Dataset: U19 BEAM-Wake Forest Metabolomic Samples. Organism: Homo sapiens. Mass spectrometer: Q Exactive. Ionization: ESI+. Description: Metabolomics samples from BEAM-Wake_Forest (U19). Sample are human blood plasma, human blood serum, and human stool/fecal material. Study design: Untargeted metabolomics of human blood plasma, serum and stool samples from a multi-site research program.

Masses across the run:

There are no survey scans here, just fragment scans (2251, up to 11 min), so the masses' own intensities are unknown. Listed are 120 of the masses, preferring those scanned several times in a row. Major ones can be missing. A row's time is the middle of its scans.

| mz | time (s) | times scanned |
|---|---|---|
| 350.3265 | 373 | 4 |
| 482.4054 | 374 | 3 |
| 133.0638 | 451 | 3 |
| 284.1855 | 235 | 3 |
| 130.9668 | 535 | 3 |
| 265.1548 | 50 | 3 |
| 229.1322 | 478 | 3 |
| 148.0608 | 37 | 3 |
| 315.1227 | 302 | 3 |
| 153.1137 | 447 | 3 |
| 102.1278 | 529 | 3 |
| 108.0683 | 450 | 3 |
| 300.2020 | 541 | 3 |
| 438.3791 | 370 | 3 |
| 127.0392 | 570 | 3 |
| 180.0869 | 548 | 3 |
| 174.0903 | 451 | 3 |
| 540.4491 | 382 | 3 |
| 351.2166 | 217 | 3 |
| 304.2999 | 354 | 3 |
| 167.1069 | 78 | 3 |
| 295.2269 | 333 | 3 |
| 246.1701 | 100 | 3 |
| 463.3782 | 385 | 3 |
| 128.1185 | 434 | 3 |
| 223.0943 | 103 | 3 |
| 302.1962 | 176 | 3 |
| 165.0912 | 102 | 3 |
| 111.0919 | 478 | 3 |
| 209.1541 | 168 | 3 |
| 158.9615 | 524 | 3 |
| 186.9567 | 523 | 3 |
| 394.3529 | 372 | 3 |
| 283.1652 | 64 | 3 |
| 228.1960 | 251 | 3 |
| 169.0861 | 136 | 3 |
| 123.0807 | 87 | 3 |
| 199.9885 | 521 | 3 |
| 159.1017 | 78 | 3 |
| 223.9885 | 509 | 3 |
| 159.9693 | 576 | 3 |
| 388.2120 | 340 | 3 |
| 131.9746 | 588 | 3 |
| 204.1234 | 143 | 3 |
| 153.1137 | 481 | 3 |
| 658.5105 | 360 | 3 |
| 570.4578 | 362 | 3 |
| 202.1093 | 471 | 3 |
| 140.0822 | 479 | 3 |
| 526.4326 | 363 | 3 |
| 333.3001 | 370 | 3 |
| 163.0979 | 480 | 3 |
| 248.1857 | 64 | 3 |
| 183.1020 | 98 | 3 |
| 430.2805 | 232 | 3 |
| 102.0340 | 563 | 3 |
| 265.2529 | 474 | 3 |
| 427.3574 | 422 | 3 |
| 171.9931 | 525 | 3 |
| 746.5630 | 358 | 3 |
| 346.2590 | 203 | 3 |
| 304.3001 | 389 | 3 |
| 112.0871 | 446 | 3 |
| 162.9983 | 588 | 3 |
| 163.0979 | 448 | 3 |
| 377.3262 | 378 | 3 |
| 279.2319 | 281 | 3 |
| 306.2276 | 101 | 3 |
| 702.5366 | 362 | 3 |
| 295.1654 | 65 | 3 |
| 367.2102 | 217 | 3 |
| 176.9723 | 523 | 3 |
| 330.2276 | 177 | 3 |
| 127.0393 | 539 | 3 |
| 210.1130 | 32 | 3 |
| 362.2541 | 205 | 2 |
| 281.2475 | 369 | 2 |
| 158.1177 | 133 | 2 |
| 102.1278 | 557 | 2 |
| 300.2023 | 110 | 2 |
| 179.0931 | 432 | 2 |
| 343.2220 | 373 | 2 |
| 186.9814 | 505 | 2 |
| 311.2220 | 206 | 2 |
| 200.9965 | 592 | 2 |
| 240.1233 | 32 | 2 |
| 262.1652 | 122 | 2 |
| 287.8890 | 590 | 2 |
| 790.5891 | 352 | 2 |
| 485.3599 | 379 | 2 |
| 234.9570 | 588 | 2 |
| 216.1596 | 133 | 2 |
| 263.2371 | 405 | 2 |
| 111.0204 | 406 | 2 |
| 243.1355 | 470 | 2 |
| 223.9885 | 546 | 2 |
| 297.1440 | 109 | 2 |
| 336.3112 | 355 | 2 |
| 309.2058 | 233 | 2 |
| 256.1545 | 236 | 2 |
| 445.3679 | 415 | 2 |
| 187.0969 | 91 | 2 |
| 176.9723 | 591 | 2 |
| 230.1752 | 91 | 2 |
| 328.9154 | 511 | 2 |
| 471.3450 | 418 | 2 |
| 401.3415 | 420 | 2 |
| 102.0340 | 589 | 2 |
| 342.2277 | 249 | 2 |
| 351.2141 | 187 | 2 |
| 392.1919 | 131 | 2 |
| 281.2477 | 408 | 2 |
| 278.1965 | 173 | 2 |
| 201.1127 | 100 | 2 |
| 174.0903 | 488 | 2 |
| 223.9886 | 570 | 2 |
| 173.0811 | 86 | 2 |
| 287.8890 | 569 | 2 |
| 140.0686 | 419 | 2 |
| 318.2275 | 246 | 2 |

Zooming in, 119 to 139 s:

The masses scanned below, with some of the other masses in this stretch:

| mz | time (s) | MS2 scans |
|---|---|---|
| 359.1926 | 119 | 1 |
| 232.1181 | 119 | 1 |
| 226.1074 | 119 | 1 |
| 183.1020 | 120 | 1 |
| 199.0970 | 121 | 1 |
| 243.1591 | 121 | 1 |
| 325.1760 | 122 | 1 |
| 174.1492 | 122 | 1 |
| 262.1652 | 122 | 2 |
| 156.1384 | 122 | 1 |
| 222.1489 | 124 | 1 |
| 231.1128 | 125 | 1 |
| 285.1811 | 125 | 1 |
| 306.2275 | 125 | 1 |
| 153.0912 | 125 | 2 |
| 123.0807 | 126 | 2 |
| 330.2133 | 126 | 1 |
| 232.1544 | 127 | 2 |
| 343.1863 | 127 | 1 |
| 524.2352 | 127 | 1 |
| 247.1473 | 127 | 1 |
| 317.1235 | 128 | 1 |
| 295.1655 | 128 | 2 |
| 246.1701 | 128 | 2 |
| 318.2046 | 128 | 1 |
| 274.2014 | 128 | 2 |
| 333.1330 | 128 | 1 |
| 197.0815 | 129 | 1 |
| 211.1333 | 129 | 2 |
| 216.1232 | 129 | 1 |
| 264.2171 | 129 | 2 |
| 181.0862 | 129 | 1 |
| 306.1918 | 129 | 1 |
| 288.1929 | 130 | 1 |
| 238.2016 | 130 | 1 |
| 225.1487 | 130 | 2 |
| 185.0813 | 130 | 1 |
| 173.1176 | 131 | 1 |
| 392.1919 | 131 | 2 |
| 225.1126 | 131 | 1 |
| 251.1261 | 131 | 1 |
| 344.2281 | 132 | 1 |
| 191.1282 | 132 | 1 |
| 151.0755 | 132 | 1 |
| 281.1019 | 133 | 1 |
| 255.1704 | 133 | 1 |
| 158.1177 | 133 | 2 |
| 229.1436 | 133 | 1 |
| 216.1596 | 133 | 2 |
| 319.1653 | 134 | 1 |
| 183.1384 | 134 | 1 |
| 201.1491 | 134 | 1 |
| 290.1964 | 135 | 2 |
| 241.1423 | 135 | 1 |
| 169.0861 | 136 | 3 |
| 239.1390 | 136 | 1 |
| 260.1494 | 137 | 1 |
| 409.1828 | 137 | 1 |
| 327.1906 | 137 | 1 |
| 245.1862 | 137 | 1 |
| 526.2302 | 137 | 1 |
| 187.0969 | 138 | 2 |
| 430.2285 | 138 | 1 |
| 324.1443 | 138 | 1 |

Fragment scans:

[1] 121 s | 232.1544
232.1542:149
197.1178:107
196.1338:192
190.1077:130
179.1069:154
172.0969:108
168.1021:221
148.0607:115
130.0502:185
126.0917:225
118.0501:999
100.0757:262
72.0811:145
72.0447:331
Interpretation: The ion is C11H22NO4+.
Peaks:
- m/z 232.1542 precursor
- m/z 197.1178 C11H17O3+ loss of H2O + NH3
- m/z 196.1338 C11H18NO2+ loss of 2 H2O
- m/z 190.1077 C8H16NO4+ loss of C3H6
- m/z 179.1069 C11H15O2+ loss of 2 H2O + NH3
- m/z 172.0969 C8H14NO3+ loss of C3H8O
- m/z 168.1021 C9H14NO2+
- m/z 148.0607 C5H10NO4+ loss of C6H12
- m/z 130.0502 C5H8NO3+
- m/z 126.0917 C7H12NO+
- m/z 118.0501 C4H8NO3+
- m/z 100.0757 C5H10NO+
- m/z 72.0811 C4H10N+
- m/z 72.0447 C3H6NO+

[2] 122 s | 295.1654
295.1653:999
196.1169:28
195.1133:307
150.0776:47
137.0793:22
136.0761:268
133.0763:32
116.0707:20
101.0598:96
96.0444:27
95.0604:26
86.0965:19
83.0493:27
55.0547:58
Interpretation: The ion is C15H23N2O4+.
Peaks:
- m/z 295.1653 precursor
- m/z 195.1133 C10H15N2O2+
- m/z 136.0761 C8H10NO+
- m/z 133.0763 C8H9N2+
- m/z 116.0707 C5H10NO2+
- m/z 101.0598 C5H9O2+
- m/z 96.0444 C5H6NO+
- m/z 95.0604 C5H7N2+
- m/z 86.0965 C5H12N+
- m/z 83.0493 C5H7O+
- m/z 55.0547 C4H7+

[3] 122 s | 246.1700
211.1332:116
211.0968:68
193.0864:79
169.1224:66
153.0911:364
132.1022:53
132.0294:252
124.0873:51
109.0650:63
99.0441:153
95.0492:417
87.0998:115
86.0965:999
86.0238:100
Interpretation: The ion is C12H24NO4+.
Peaks:
- m/z 211.1332 C12H19O3+ loss of H2O + NH3
- m/z 169.1224 C10H17O2+ loss of C2H7NO2
- m/z 153.0911 C9H13O2+
- m/z 109.0650 C7H9O+
- m/z 99.0441 C5H7O2+
- m/z 95.0492 C6H7O+

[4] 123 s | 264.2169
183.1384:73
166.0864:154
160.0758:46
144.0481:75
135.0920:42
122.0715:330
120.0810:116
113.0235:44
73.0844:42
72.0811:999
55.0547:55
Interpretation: C13H30NO4+; most likely C13H29NO4 as [M+H]+. No structure assigned. A better scan would help confirm this.
Peaks:
- m/z 183.1384 C11H19O2+
- m/z 120.0810 C8H10N+
- m/z 72.0811 C4H10N+
- m/z 55.0547 C4H7+

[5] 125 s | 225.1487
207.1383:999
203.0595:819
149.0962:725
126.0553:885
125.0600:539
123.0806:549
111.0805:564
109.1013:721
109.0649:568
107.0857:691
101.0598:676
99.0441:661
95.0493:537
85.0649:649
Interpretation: C13H21O3+; most likely C13H20O3 as [M+H]+. No structure assigned.
Peaks:
- m/z 207.1383 C13H19O2+ loss of H2O
- m/z 149.0962 C10H13O+ loss of C3H8O2
- m/z 125.0600 C7H9O2+
- m/z 123.0806 C8H11O+
- m/z 111.0805 C7H11O+
- m/z 109.1013 C8H13+
- m/z 109.0649 C7H9O+
- m/z 107.0857 C8H11+
- m/z 101.0598 C5H9O2+
- m/z 99.0441 C5H7O2+
- m/z 95.0493 C6H7O+
- m/z 85.0649 C5H9O+

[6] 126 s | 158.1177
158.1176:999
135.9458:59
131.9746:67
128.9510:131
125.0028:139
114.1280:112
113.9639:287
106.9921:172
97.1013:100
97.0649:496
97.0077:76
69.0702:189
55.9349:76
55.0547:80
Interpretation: C8H16NO2+; most likely C8H15NO2 as [M+H]+. No structure assigned.

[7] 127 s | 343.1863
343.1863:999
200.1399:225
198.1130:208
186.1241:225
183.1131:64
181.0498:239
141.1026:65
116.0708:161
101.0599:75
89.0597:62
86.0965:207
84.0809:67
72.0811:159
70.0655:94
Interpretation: Tentative composition C16H27N2O6+. A better scan would help confirm this.
Peaks:
- m/z 343.1863 precursor
- m/z 198.1130 C10H16NO3+
- m/z 183.1131 C9H15N2O2+
- m/z 181.0498 C9H9O4+
- m/z 141.1026 C7H13N2O+
- m/z 116.0708 C5H10NO2+
- m/z 101.0599 C5H9O2+
- m/z 89.0597 C4H9O2+
- m/z 86.0965 C5H12N+
- m/z 84.0809 C5H10N+
- m/z 72.0811 C4H10N+
- m/z 70.0655 C4H8N+

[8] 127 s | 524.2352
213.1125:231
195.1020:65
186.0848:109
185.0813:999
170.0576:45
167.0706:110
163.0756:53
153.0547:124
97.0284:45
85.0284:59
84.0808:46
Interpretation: C22H38NO13+; most likely C22H34O13 as [M+NH4]+. No structure assigned.
Peaks:
- m/z 213.1125 C11H17O4+
- m/z 195.1020 C11H15O3+
- m/z 185.0813 C9H13O4+
- m/z 167.0706 C9H11O3+
- m/z 163.0756 C10H11O2+
- m/z 153.0547 C8H9O3+
- m/z 97.0284 C5H5O2+
- m/z 85.0284 C4H5O2+

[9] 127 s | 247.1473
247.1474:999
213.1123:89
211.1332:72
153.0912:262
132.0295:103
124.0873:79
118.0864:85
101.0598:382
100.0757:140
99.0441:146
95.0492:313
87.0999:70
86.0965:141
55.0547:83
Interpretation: Fragments with one fitting formula: 118.0864 C5H12NO2+, 101.0598 C5H9O2+, 100.0757 C5H10NO+, 99.0441 C5H7O2+, 86.0965 C5H12N+, 55.0547 C4H7+. Tentative formulas, best first: C11H23N2O2S+, score 0.19.

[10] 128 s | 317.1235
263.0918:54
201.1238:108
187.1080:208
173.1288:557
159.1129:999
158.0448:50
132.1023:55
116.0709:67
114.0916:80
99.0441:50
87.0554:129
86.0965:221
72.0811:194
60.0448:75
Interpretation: Fragments with one fitting formula: 159.1129 C7H15N2O2+, 158.0448 C6H8NO4+, 132.1023 C6H14NO2+, 116.0709 C5H10NO2+, 114.0916 C6H12NO+, 87.0554 C3H7N2O+, 86.0965 C5H12N+, 72.0811 C4H10N+, 60.0448 C2H6NO+.

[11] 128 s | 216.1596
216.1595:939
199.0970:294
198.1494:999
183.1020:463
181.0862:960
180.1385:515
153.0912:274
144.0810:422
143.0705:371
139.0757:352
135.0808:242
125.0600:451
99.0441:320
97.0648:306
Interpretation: C11H22NO3+; most likely C11H21NO3 as [M+H]+. No structure assigned.
Peaks:
- m/z 216.1595 precursor
- m/z 198.1494 C11H20NO2+ loss of H2O
- m/z 180.1385 C11H18NO+ loss of 2 H2O
- m/z 153.0912 C9H13O2+
- m/z 143.0705 C7H11O3+ loss of C4H11N
- m/z 139.0757 C8H11O2+
- m/z 135.0808 C9H11O+
- m/z 99.0441 C5H7O2+
- m/z 97.0648 C6H9O+

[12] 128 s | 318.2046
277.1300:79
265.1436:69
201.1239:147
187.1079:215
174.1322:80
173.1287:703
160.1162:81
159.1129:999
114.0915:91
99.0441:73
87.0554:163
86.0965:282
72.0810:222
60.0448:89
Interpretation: Fragments with one fitting formula: 173.1287 C8H17N2O2+, 114.0915 C6H12NO+, 99.0441 C5H7O2+, 87.0554 C3H7N2O+, 86.0965 C5H12N+, 72.0810 C4H10N+, 60.0448 C2H6NO+.

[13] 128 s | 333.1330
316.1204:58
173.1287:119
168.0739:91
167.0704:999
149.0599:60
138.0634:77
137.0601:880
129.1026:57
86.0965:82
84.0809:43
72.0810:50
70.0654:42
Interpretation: The ion is C18H21O6+.
Peaks:
- m/z 167.0704 C9H11O3+
- m/z 149.0599 C9H9O2+
- m/z 137.0601 C8H9O2+

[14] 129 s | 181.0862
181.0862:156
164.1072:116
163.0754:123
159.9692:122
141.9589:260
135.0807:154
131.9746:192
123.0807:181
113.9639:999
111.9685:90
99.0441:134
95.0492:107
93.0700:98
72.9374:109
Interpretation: Tentative composition C10H13O3+. Some main peaks are unassigned, so the spectrum may be mixed.

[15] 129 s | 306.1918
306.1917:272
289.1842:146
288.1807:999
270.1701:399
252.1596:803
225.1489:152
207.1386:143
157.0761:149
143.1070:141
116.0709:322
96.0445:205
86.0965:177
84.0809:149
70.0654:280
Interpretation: C14H28NO6+; most likely C14H27NO6 as [M+H]+. No structure assigned.
Peaks:
- m/z 306.1917 precursor
- m/z 288.1807 C14H26NO5+ loss of H2O
- m/z 270.1701 C14H24NO4+ loss of 2 H2O
- m/z 252.1596 C14H22NO3+ loss of 3 H2O
- m/z 225.1489 C13H21O3+
- m/z 207.1386 C13H19O2+
- m/z 143.1070 C8H15O2+
- m/z 116.0709 C5H10NO2+
- m/z 96.0445 C5H6NO+
- m/z 86.0965 C5H12N+
- m/z 84.0809 C5H10N+
- m/z 70.0654 C4H8N+

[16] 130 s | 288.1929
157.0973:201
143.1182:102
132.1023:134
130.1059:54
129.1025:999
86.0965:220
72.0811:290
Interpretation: C13H26N3O4+; most likely C13H25N3O4 as [M+H]+. No structure assigned. Class: Carboxylic acids and derivatives.
Ranked candidates for C13H25N3O4 [M+H]+:
- Gly-Val-Leu, CC(C)CC(NC(=O)C(NC(=O)CN)C(C)C)C(=O)O 0.32
- Gly-Val-Ile, CCC(C)C(NC(=O)C(NC(=O)CN)C(C)C)C(=O)O 0.07
- not listed 0.61
Peaks:
- m/z 157.0973 C7H13N2O2+
- m/z 143.1182 C7H15N2O+
- m/z 132.1023 C6H14NO2+
- m/z 129.1025 C6H13N2O+
- m/z 86.0965 C5H12N+
- m/z 72.0811 C4H10N+

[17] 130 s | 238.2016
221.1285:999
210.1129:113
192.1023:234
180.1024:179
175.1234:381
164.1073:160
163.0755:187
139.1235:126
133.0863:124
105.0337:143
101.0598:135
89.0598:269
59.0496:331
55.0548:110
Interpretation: Tentative composition C11H28NO4+. A better scan would help confirm this. Some main peaks are unassigned, so the spectrum may be mixed.

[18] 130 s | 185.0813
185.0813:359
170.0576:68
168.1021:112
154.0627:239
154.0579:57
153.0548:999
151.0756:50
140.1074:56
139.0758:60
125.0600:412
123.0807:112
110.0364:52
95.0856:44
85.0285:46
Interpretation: The ion is C9H13O4+.
Peaks:
- m/z 185.0813 precursor
- m/z 154.0627 C8H10O3+•
- m/z 153.0548 C8H9O3+ loss of CH4O
- m/z 139.0758 C8H11O2+ loss of CH2O2
- m/z 125.0600 C7H9O2+ loss of C2H4O2
- m/z 123.0807 C8H11O+ loss of CH2O3
- m/z 95.0856 C7H11+ loss of C2H2O4
- m/z 85.0285 C4H5O2+

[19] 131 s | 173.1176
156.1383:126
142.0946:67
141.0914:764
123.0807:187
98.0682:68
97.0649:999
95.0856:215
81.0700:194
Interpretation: C9H17O3+; most likely C9H16O3 as [M+H]+. No structure assigned.
Ranked candidates for C9H16O3 [M+H]+:
- methyl 3-(oxan-3-yl)propanoate, COC(=O)CCC1CCCOC1 0.11
- not listed 0.89
Peaks:
- m/z 141.0914 C8H13O2+ loss of CH4O
- m/z 123.0807 C8H11O+
- m/z 97.0649 C6H9O+ loss of C3H8O2
- m/z 95.0856 C7H11+ loss of C2H6O3
- m/z 81.0700 C6H9+ loss of C3H8O3

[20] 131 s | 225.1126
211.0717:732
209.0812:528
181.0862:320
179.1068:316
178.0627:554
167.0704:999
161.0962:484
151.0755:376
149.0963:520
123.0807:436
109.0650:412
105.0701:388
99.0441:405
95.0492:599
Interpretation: The ion is C12H17O4+.
Peaks:
- m/z 209.0812 C11H13O4+ loss of CH4
- m/z 181.0862 C10H13O3+ loss of C2H4O
- m/z 179.1068 C11H15O2+ loss of CH2O2
- m/z 178.0627 C10H10O3+•
- m/z 167.0704 C9H11O3+ loss of C3H6O
- m/z 161.0962 C11H13O+ loss of CH2O2 + H2O
- m/z 151.0755 C9H11O2+ loss of C3H6O2
- m/z 149.0963 C10H13O+ loss of C2H4O3
- m/z 123.0807 C8H11O+
- m/z 109.0650 C7H9O+
- m/z 105.0701 C8H9+
- m/z 99.0441 C5H7O2+
- m/z 95.0492 C6H7O+

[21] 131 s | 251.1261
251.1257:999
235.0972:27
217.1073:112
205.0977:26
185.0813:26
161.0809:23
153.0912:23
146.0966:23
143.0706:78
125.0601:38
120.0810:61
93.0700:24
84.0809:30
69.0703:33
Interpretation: Fragments with one fitting formula: 161.0809 C7H13O4+, 153.0912 C9H13O2+, 146.0966 C10H12N+, 143.0706 C7H11O3+, 125.0601 C7H9O2+, 120.0810 C8H10N+, 93.0700 C7H9+, 84.0809 C5H10N+, 69.0703 C5H9+.

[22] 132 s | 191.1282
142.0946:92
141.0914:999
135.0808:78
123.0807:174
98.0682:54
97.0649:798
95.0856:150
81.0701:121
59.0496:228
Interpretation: C9H19O4+; most likely C9H18O4 as [M+H]+. No structure assigned.
Ranked candidates for C9H18O4 [M+H]+:
- 2-(methoxymethyl)-4,6-dimethyloxane-3,5-diol, COCC1OC(C)C(O)C(C)C1O 0.04
- methyl (6S)-6,8-dihydroxyoctanoate, COC(=O)CCCCC(O)CCO 0.04
- 2-(methoxymethyl)-5,6-dimethyloxane-3,4-diol, COCC1OC(C)C(C)C(O)C1O 0.04
- not listed 0.88
Peaks:
- m/z 141.0914 C8H13O2+
- m/z 123.0807 C8H11O+
- m/z 97.0649 C6H9O+
- m/z 95.0856 C7H11+
- m/z 81.0701 C6H9+
- m/z 59.0496 C3H7O+

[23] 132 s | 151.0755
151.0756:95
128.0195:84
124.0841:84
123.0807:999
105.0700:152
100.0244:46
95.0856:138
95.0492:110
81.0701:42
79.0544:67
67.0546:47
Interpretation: The ion is C9H11O2+.
Peaks:
- m/z 151.0756 precursor
- m/z 123.0807 C8H11O+ loss of CO
- m/z 105.0700 C8H9+ loss of CH2O2
- m/z 95.0856 C7H11+ loss of C2O2
- m/z 95.0492 C6H7O+ loss of C3H4O
- m/z 81.0701 C6H9+ loss of C3H2O2
- m/z 79.0544 C6H7+ loss of C3H4O2
- m/z 67.0546 C5H7+ loss of C4H4O2

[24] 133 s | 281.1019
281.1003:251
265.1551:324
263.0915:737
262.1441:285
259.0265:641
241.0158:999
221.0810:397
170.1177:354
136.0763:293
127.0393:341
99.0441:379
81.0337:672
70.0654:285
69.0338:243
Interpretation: Mass differences fit H2O to 263.0915, C2H4O2 to 221.0810. Fragments with one fitting formula: 136.0763 C8H10NO+, 127.0393 C6H7O3+, 99.0441 C5H7O2+, 81.0337 C5H5O+, 70.0654 C4H8N+, 69.0338 C4H5O+.

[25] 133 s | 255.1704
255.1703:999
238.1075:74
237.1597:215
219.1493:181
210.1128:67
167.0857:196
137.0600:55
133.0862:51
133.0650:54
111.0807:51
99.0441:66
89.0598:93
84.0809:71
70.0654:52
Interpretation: Tentative composition C13H23N2O3+. A better scan would help confirm this.
Peaks:
- m/z 255.1703 precursor
- m/z 237.1597 C13H21N2O2+ loss of H2O
- m/z 219.1493 C13H19N2O+ loss of 2 H2O
- m/z 210.1128 C11H16NO3+ loss of C2H7N
- m/z 137.0600 C8H9O2+
- m/z 133.0650 C9H9O+
- m/z 111.0807 C7H11O+
- m/z 99.0441 C5H7O2+
- m/z 84.0809 C5H10N+
- m/z 70.0654 C4H8N+

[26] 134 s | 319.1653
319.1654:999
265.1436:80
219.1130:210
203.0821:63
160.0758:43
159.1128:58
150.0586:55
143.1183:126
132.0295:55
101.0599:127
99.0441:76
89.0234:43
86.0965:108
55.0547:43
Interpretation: C17H23N2O4+; most likely C17H22N2O4 as [M+H]+. No structure assigned. A better scan would help confirm this.
Peaks:
- m/z 319.1654 precursor
- m/z 265.1436 C15H21O4+ loss of C2H2N2
- m/z 219.1130 C12H15N2O2+
- m/z 203.0821 C11H11N2O2+
- m/z 160.0758 C10H10NO+
- m/z 159.1128 C7H15N2O2+
- m/z 143.1183 C7H15N2O+
- m/z 132.0295 C4H6NO4+
- m/z 101.0599 C5H9O2+
- m/z 99.0441 C5H7O2+
- m/z 89.0234 C3H5O3+
- m/z 86.0965 C5H12N+
- m/z 55.0547 C4H7+

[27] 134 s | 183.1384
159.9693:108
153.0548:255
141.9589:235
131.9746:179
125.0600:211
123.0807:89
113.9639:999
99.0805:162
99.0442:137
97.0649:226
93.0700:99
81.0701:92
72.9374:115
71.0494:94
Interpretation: The ion is C11H19O2+. A better scan would help confirm this. Some main peaks are unassigned, so the spectrum may be mixed.

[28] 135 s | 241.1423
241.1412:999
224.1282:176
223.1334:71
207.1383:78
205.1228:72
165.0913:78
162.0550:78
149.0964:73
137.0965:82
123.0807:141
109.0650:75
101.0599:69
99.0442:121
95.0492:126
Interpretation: Fragments with one fitting formula: 165.0913 C10H13O2+, 149.0964 C10H13O+, 137.0965 C9H13O+, 123.0807 C8H11O+, 109.0650 C7H9O+, 101.0599 C5H9O2+, 99.0442 C5H7O2+, 95.0492 C6H7O+.

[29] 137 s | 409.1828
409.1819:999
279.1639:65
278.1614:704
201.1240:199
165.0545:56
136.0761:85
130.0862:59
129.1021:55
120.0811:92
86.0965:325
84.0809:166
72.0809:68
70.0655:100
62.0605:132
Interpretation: Fragments with one fitting formula: 136.0761 C8H10NO+, 130.0862 C6H12NO2+, 129.1021 C6H13N2O+, 120.0811 C8H10N+, 86.0965 C5H12N+, 84.0809 C5H10N+, 72.0809 C4H10N+, 70.0655 C4H8N+, 62.0605 C2H8NO+.

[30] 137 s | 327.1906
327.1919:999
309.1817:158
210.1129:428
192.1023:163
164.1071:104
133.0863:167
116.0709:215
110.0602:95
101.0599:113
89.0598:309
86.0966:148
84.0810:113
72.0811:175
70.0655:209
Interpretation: C16H27N2O5+; most likely C16H26N2O5 as [M+H]+. No structure assigned. Class: Carboxylic acids and derivatives.
Peaks:
- m/z 327.1919 precursor
- m/z 309.1817 C16H25N2O4+ loss of H2O
- m/z 210.1129 C11H16NO3+
- m/z 192.1023 C11H14NO2+
- m/z 164.1071 C10H14NO+
- m/z 133.0863 C6H13O3+
- m/z 116.0709 C5H10NO2+
- m/z 110.0602 C6H8NO+
- m/z 101.0599 C5H9O2+
- m/z 89.0598 C4H9O2+
- m/z 86.0966 C5H12N+
- m/z 84.0810 C5H10N+
- m/z 72.0811 C4H10N+
- m/z 70.0655 C4H8N+

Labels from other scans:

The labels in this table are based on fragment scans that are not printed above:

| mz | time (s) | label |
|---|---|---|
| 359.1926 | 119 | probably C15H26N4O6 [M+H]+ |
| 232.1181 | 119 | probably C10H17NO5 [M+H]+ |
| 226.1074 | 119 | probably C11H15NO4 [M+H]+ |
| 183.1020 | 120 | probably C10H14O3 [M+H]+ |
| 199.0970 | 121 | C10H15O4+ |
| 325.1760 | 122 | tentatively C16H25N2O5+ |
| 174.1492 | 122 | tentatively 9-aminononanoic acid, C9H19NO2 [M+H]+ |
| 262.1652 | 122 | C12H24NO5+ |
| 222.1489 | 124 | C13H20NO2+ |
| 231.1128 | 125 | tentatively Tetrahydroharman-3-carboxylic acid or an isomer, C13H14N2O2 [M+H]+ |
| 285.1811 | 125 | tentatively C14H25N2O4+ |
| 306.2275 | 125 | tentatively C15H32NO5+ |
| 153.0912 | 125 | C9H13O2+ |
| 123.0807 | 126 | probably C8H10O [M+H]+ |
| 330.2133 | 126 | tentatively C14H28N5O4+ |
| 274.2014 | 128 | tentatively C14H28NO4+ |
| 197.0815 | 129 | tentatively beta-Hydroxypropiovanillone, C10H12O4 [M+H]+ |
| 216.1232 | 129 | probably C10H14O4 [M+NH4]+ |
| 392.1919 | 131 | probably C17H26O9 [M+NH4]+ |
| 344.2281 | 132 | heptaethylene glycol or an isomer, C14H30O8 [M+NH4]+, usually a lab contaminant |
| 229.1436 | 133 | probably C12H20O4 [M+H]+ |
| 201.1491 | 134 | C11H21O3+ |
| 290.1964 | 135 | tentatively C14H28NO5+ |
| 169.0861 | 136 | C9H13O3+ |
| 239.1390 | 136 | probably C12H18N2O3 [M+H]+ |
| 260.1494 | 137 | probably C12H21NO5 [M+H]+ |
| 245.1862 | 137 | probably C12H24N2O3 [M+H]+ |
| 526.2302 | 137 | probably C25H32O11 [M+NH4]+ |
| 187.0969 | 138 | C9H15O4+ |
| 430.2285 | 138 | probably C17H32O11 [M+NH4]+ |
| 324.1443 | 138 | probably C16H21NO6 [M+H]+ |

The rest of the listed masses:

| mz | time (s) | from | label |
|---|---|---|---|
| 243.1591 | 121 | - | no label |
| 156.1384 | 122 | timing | probably [M+H-H2O]+ of the molecule that gives 174.1492 (tentatively 9-aminononanoic acid) |
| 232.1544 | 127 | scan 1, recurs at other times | C11H22NO4+ (perhaps background, or a peak's tail) |
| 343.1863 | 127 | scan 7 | tentatively C16H27N2O6+ |
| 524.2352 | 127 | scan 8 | probably C22H34O13 [M+NH4]+ |
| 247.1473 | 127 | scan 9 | no label |
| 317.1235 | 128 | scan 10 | no label |
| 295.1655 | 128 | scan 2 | C15H23N2O4+ |
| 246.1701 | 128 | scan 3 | C12H24NO4+ |
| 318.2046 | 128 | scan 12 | no label |
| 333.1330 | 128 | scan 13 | C18H21O6+ |
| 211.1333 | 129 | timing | probably [M+H-H2O]+ of the molecule that gives 229.1436 (C12H20O4) |
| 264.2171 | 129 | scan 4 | probably C13H29NO4 [M+H]+ |
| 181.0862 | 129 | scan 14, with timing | probably [M+H-H2O]+ of the molecule that gives 216.1232 (C10H14O4) |
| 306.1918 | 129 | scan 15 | probably C14H27NO6 [M+H]+ |
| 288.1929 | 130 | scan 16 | probably C13H25N3O4 [M+H]+ |
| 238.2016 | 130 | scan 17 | tentatively C11H28NO4+ (the spectrum may be mixed) |
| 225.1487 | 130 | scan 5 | probably C13H20O3 [M+H]+ |
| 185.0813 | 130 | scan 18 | C9H13O4+ |
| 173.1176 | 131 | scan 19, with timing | probably [M+H-H2O]+ of the molecule that gives 191.1282 (C9H18O4) |
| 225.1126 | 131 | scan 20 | C12H17O4+ |
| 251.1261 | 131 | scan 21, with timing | probably [M+Na]+ of the molecule that gives 229.1436 (C12H20O4) |
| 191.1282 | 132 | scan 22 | probably C9H18O4 [M+H]+ |
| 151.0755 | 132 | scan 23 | C9H11O2+ |
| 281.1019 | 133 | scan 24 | no label |
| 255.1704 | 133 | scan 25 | tentatively C13H23N2O3+ |
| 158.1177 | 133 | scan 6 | probably C8H15NO2 [M+H]+ |
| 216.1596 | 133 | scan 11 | probably C11H21NO3 [M+H]+ |
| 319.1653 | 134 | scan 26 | probably C17H22N2O4 [M+H]+ |
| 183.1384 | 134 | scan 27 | probably C11H19O2+ (the spectrum may be mixed) |
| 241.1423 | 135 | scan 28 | no label |
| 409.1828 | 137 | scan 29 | no label |
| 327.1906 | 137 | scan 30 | probably C16H26N2O5 [M+H]+ |

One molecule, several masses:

- At 122 s, 2 masses probably come from one molecule, tentatively 9-aminononanoic acid (C9H19NO2): 174.1492 [M+H]+ and 156.1384 [M+H-H2O]+.
- At 129 s, 2 masses probably come from one molecule, C10H14O4: 216.1232 [M+NH4]+ and 181.0862 [M+H-H2O]+.
- At 132 s, 2 masses probably come from one molecule, C9H18O4: 191.1282 [M+H]+ and 173.1176 [M+H-H2O]+.
- At 133 s, 3 masses probably come from one molecule, C12H20O4: 229.1436 [M+H]+, 251.1261 [M+Na]+ and 211.1333 [M+H-H2O]+.